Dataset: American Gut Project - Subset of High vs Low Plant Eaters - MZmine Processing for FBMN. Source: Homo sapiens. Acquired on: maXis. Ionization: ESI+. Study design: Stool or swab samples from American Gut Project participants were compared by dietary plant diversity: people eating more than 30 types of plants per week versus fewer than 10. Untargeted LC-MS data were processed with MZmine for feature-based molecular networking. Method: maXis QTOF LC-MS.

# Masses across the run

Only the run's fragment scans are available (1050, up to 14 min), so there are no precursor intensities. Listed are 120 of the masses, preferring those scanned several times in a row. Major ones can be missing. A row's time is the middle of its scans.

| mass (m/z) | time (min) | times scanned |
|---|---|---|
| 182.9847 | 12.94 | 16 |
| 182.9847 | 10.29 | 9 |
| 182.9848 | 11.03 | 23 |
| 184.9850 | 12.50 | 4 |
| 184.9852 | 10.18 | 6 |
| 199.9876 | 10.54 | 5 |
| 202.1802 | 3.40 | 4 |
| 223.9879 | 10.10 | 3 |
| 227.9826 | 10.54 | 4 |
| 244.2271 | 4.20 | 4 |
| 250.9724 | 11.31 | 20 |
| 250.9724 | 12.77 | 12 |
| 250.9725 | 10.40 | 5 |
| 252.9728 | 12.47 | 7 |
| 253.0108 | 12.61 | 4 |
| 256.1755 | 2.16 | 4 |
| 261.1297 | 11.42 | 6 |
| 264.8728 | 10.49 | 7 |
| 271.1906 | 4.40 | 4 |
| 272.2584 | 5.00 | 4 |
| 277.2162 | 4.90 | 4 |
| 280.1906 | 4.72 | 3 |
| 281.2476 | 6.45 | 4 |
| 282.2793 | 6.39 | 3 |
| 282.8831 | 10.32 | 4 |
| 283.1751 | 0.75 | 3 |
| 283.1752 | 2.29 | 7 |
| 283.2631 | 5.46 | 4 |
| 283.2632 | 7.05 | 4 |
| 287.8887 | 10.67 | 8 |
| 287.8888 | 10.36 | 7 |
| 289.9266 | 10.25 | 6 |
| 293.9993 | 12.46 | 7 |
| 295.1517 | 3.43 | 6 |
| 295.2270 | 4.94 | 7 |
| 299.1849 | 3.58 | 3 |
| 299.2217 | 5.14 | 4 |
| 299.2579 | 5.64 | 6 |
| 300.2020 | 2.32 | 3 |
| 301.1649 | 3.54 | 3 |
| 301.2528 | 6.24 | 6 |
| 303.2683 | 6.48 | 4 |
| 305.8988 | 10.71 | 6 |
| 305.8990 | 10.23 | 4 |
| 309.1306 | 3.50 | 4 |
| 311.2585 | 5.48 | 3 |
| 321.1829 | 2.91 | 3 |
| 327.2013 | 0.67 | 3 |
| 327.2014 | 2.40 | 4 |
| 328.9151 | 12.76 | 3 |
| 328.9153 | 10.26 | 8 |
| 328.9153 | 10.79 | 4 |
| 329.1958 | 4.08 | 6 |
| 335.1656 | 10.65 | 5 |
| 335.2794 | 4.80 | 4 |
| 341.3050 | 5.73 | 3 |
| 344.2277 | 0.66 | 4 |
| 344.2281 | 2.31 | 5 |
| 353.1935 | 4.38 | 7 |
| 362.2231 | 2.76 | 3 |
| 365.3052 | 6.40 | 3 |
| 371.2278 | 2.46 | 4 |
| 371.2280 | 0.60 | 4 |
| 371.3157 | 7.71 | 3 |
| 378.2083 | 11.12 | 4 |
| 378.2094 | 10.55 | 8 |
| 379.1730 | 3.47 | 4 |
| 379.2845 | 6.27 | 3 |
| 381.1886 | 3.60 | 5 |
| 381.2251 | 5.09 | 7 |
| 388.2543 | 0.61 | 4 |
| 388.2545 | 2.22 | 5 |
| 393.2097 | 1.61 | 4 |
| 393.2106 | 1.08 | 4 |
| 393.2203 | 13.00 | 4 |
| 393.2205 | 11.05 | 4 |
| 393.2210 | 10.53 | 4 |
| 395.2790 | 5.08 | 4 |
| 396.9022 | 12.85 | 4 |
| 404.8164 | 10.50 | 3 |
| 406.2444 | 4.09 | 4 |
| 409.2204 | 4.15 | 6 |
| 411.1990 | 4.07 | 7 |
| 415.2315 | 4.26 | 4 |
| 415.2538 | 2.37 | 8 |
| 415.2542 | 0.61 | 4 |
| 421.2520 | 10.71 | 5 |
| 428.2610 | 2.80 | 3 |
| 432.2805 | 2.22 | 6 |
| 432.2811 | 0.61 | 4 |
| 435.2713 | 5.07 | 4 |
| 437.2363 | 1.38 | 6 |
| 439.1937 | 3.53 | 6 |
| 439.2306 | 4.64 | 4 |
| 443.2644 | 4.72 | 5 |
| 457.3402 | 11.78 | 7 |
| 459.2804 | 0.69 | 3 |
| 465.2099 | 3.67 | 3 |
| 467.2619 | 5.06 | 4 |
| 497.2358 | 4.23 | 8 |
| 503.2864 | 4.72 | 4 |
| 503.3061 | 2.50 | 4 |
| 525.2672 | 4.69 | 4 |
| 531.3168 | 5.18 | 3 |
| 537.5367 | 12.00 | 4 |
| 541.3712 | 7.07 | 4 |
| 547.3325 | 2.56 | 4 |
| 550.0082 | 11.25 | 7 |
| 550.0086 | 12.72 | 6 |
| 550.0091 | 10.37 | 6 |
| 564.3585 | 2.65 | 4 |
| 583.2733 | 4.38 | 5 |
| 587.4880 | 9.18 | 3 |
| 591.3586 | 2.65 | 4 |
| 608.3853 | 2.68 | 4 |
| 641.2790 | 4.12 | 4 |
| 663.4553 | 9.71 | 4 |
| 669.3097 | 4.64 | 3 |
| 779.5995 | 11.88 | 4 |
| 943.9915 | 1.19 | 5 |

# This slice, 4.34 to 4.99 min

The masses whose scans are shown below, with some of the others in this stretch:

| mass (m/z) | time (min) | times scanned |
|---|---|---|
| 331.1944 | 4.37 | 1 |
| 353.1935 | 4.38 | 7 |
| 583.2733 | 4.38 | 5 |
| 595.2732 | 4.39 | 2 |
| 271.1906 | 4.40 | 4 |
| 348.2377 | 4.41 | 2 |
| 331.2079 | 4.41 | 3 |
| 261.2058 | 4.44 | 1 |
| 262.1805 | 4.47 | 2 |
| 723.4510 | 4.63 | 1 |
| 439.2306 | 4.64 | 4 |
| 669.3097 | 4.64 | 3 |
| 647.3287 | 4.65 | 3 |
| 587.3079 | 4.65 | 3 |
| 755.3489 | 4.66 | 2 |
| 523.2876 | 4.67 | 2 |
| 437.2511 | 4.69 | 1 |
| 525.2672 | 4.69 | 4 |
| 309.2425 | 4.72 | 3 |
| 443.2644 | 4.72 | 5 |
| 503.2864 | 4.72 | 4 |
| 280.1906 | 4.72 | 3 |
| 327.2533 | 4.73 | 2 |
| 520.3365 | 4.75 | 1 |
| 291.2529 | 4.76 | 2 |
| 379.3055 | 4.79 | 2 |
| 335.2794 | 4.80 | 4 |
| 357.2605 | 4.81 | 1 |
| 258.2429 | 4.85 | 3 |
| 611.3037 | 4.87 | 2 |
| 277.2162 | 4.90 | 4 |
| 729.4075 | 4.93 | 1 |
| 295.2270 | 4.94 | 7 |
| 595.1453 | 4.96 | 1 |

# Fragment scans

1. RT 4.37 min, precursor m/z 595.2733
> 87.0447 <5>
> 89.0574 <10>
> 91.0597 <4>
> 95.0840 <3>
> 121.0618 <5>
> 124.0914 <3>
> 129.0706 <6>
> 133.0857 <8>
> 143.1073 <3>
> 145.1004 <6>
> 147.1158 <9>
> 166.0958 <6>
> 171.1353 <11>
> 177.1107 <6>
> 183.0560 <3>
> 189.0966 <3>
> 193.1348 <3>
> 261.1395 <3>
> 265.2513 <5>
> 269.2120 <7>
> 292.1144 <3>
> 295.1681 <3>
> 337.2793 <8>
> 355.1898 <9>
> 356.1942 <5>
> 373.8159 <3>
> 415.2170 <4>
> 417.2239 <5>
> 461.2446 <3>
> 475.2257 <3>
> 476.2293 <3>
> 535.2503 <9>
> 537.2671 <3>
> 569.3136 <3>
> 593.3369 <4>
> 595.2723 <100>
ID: Tentative composition C28H44NaO12+. This scan alone may not settle the call.

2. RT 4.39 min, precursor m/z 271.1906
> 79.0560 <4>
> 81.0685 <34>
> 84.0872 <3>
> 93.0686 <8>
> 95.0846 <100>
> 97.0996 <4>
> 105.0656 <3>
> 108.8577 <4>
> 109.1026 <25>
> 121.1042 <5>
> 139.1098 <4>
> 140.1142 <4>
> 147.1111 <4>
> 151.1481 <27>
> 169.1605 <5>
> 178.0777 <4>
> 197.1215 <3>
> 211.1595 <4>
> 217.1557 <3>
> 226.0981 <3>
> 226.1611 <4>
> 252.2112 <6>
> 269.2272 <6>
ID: The ion is C15H27O4+. This scan alone may not settle the call. (p = 0.94).
Peaks: 151.1481 C11H19+ | 95.0846 C7H11+ | 93.0686 C7H9+

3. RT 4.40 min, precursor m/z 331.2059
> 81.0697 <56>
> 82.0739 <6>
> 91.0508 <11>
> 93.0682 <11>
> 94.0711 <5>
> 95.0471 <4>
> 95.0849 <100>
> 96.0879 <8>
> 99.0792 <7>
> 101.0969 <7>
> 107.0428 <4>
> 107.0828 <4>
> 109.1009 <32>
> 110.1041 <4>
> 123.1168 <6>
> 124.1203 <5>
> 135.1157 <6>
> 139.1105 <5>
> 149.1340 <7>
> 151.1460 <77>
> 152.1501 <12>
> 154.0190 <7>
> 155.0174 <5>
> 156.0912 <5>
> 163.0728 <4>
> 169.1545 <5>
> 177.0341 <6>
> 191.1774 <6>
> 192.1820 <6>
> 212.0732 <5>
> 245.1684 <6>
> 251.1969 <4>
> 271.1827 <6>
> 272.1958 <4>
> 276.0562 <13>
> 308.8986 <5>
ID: By mass alone: 109.1009 C8H13+, 95.0849 C7H11+, 81.0697 C6H9+.

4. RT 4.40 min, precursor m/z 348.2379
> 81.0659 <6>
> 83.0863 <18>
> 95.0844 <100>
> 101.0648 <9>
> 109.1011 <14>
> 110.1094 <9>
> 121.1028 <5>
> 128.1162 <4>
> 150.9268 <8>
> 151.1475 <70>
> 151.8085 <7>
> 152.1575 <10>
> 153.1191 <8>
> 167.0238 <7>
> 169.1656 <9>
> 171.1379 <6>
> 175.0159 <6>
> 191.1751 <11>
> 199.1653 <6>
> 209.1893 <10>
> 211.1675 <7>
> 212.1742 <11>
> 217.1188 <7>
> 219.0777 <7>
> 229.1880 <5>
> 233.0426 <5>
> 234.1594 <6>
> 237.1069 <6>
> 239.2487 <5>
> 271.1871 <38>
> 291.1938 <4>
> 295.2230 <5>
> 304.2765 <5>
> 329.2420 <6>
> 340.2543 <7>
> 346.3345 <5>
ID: The ion is C17H34NO6+. (p = 0.96).
Peaks: 211.1675 C13H23O2+ | 209.1893 C14H25O+ | 171.1379 C10H19O2+ | 151.1475 C11H19+ | 109.1011 C8H13+ | 95.0844 C7H11+

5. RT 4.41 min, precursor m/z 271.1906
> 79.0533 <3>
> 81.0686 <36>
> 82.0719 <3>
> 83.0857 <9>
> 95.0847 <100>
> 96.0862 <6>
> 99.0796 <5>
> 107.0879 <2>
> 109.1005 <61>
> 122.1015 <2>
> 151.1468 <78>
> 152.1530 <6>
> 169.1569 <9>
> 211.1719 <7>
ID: C15H27O4+; most likely C15H26O4 as [M+H]+. No structure assigned. (p = 0.92).
Candidates for C15H26O4 [M+H]+, with the chance of each: [(Z)-2-acetyloxyundec-5-enyl] acetate, CCCCCC=CCCC(COC(C)=O)OC(C)=O (0.08) | CC(=O)OCCC1C(C)(C)CCCC1(C)OC(C)=O (0.04) | CCCCCC=CCC(CCOC(C)=O)OC(C)=O (in silico) (0.03) | none of these (0.85)
Peaks: 151.1468 C11H19+ | 109.1005 C8H13+ | 99.0796 C6H11O+ | 95.0847 C7H11+ | 83.0857 C6H11+ | 81.0686 C6H9+

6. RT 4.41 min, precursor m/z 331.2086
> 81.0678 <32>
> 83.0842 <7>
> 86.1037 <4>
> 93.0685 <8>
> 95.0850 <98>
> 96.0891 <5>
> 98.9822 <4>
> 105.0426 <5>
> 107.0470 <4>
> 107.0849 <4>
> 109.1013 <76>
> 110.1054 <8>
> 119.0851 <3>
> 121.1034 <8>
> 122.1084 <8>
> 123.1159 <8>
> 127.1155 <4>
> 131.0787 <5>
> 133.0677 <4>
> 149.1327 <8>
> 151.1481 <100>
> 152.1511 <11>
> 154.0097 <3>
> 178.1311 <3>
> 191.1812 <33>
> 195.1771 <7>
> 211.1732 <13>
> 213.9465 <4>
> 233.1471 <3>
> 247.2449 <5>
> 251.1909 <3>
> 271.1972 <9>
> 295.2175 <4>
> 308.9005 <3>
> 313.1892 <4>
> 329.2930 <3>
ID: By mass alone: 123.1159 C9H15+, 95.0850 C7H11+.

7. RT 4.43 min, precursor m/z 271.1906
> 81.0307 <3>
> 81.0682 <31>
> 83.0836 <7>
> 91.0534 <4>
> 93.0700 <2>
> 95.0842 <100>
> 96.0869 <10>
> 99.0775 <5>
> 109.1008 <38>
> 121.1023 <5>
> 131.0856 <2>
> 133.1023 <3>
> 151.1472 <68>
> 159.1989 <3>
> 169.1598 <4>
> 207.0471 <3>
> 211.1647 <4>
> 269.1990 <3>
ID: The ion is C15H27O4+. This scan alone may not settle the call. (p = 0.94).
Peaks: 151.1472 C11H19+ | 109.1008 C8H13+ | 95.0842 C7H11+

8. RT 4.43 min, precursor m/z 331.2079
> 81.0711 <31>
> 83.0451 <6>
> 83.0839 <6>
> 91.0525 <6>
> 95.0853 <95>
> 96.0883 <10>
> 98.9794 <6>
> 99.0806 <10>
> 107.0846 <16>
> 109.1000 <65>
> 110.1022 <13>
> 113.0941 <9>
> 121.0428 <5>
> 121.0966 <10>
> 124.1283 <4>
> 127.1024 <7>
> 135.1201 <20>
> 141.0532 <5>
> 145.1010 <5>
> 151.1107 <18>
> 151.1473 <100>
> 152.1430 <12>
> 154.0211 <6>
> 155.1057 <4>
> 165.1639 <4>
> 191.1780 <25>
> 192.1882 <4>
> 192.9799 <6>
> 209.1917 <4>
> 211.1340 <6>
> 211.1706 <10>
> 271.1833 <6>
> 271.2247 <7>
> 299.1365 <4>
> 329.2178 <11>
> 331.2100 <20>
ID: By mass alone: 151.1473 C11H19+, 151.1107 C10H15O+, 145.1010 C11H13+, 121.0966 C4H13N2O2+, 107.0846 C8H11+, 95.0853 C7H11+.

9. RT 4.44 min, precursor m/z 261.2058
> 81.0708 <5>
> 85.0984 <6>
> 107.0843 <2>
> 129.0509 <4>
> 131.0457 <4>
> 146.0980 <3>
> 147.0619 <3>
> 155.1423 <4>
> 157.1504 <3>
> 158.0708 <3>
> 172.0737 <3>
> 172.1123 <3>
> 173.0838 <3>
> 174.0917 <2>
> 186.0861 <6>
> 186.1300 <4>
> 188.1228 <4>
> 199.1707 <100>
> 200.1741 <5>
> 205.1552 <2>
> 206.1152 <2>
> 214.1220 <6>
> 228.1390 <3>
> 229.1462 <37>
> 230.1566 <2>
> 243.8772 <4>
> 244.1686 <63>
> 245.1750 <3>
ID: Tentative composition C14H29O4+. This ion alone may not settle the call.

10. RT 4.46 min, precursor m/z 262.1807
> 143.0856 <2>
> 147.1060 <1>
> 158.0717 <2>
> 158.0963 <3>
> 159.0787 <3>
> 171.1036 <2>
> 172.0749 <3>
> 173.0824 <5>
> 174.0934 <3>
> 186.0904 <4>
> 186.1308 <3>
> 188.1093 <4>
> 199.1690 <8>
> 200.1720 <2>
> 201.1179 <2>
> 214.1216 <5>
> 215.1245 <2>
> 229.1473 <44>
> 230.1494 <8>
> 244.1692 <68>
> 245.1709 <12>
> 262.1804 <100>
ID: Tentative composition C16H24NO2+. This scan alone may not settle the call.

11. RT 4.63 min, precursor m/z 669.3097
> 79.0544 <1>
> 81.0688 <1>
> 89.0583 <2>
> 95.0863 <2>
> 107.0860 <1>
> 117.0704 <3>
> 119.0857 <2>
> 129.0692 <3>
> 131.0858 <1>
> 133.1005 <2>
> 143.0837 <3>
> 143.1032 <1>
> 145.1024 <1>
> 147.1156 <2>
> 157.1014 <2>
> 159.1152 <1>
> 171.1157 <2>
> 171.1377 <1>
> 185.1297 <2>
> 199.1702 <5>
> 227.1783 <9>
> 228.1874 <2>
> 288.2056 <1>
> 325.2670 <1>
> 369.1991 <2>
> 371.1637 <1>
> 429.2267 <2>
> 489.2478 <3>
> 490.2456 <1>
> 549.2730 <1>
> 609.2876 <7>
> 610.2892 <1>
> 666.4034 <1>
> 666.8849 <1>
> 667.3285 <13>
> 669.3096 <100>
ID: Neutral losses: C2H4O2 to 609.2876. By mass alone: 171.1377 C10H19O2+, 171.1157 C13H15+, 133.1005 C10H13+, 129.0692 C10H9+.

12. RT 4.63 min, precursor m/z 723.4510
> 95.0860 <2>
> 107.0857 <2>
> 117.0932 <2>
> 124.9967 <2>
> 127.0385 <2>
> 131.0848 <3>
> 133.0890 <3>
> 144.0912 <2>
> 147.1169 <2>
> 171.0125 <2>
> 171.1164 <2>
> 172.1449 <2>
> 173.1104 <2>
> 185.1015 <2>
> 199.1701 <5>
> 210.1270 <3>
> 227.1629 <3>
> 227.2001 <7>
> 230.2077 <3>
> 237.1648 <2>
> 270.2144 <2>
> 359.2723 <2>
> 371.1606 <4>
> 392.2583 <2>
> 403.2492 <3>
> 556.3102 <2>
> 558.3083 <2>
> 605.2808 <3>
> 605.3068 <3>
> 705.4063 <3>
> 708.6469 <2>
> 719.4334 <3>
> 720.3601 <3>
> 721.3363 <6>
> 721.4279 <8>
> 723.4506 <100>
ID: By mass alone: 171.1164 C13H15+, 131.0848 C10H11+, 127.0385 C6H7O3+.

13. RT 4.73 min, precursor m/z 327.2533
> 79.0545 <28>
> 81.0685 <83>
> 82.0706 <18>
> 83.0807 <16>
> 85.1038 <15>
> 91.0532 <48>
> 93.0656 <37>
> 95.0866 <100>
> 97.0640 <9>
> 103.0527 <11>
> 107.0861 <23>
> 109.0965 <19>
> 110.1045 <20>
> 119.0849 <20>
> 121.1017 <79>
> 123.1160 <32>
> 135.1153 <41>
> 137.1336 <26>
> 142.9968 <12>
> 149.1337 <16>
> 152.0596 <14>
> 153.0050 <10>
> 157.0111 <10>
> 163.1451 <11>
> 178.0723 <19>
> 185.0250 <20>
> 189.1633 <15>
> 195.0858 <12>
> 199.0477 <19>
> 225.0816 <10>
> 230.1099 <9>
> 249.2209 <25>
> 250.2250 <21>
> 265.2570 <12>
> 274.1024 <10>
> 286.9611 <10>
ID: Tentative composition C19H35O4+. This ion alone may not settle the call.

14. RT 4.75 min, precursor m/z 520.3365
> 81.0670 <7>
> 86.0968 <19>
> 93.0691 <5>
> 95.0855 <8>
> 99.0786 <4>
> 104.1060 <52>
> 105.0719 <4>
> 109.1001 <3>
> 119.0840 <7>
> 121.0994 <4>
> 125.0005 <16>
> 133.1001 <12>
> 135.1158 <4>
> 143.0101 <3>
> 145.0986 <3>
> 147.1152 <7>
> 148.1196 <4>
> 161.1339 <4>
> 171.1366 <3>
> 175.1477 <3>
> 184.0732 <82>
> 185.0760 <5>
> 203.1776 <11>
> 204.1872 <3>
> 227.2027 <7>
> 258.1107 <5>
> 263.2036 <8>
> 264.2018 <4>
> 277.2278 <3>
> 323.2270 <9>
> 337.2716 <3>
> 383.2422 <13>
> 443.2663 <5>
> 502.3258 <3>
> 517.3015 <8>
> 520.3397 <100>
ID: By mass alone: 133.1001 C10H13+, 95.0855 C7H11+, 93.0691 C7H9+.

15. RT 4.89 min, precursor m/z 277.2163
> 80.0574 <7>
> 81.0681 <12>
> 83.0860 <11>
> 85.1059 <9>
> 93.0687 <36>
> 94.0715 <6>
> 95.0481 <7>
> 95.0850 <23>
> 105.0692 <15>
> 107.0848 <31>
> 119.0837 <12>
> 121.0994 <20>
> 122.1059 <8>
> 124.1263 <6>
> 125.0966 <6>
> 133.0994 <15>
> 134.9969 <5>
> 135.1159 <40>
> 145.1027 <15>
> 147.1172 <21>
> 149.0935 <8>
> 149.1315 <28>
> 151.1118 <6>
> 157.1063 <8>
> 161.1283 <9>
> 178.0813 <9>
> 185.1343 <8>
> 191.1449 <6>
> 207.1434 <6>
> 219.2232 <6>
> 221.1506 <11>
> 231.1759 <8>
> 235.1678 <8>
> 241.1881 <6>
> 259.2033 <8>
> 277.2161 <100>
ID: The ion is C18H29O2+. This scan alone may not settle the call.

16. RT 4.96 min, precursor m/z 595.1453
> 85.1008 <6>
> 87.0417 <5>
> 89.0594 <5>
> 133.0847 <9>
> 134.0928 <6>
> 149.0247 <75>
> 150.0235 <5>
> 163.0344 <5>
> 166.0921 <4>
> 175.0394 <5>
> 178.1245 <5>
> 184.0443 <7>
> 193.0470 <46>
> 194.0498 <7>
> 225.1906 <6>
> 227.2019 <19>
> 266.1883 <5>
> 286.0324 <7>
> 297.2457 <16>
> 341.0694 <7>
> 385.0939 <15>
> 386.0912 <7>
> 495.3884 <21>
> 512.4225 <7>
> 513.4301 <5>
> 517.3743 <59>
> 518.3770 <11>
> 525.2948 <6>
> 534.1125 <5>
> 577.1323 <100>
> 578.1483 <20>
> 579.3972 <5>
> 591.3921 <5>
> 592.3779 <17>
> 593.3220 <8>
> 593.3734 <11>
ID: Neutral losses: H2O to 577.1323. By mass alone: 85.1008 C6H13+.

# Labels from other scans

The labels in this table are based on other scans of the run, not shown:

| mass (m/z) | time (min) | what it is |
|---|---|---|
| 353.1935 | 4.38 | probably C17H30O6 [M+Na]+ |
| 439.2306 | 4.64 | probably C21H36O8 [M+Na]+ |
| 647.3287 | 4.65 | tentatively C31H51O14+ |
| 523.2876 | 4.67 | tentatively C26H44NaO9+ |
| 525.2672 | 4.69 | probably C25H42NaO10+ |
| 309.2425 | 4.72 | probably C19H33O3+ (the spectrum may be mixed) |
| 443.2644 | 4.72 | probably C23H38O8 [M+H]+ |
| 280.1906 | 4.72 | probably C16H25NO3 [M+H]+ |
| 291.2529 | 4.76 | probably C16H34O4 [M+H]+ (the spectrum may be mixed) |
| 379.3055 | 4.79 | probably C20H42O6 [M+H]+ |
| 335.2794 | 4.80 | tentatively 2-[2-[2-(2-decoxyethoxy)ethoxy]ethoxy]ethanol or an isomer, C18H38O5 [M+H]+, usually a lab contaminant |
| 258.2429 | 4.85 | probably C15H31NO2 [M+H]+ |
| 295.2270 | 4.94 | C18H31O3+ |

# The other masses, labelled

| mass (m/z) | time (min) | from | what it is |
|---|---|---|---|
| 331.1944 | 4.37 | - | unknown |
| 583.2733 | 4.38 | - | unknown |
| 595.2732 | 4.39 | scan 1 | tentatively C28H44NaO12+ |
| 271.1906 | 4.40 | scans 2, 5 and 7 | probably C15H26O4 [M+H]+ |
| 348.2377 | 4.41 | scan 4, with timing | probably [M+NH4]+ of the molecule that gives 353.1935 (C17H30O6) |
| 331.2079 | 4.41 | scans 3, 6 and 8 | unknown |
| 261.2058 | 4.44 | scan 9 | tentatively C14H29O4+ |
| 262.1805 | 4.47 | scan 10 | tentatively C16H24NO2+ |
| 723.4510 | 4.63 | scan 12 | unknown |
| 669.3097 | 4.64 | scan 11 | unknown |
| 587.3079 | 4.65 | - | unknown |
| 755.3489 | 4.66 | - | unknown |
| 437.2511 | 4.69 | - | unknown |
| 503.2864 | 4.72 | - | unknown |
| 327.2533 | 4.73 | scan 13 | tentatively C19H35O4+ |
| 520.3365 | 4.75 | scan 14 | unknown |
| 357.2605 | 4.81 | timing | probably [M+Na]+ of the molecule that gives 335.2794 (C18H38O5), usually a lab contaminant |
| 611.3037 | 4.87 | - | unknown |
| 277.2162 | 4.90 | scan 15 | probably C18H29O2+ |
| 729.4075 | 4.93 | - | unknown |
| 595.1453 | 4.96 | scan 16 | unknown |

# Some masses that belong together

- At 4.38 min, 2 masses probably come from one molecule, C17H30O6: 353.1935 [M+Na]+ and 348.2377 [M+NH4]+.
- At 4.80 min, 2 masses probably come from one molecule, tentatively 2-[2-[2-(2-decoxyethoxy)ethoxy]ethoxy]ethanol or an isomer (C18H38O5), usually a lab contaminant: 335.2794 [M+H]+ and 357.2605 [M+Na]+.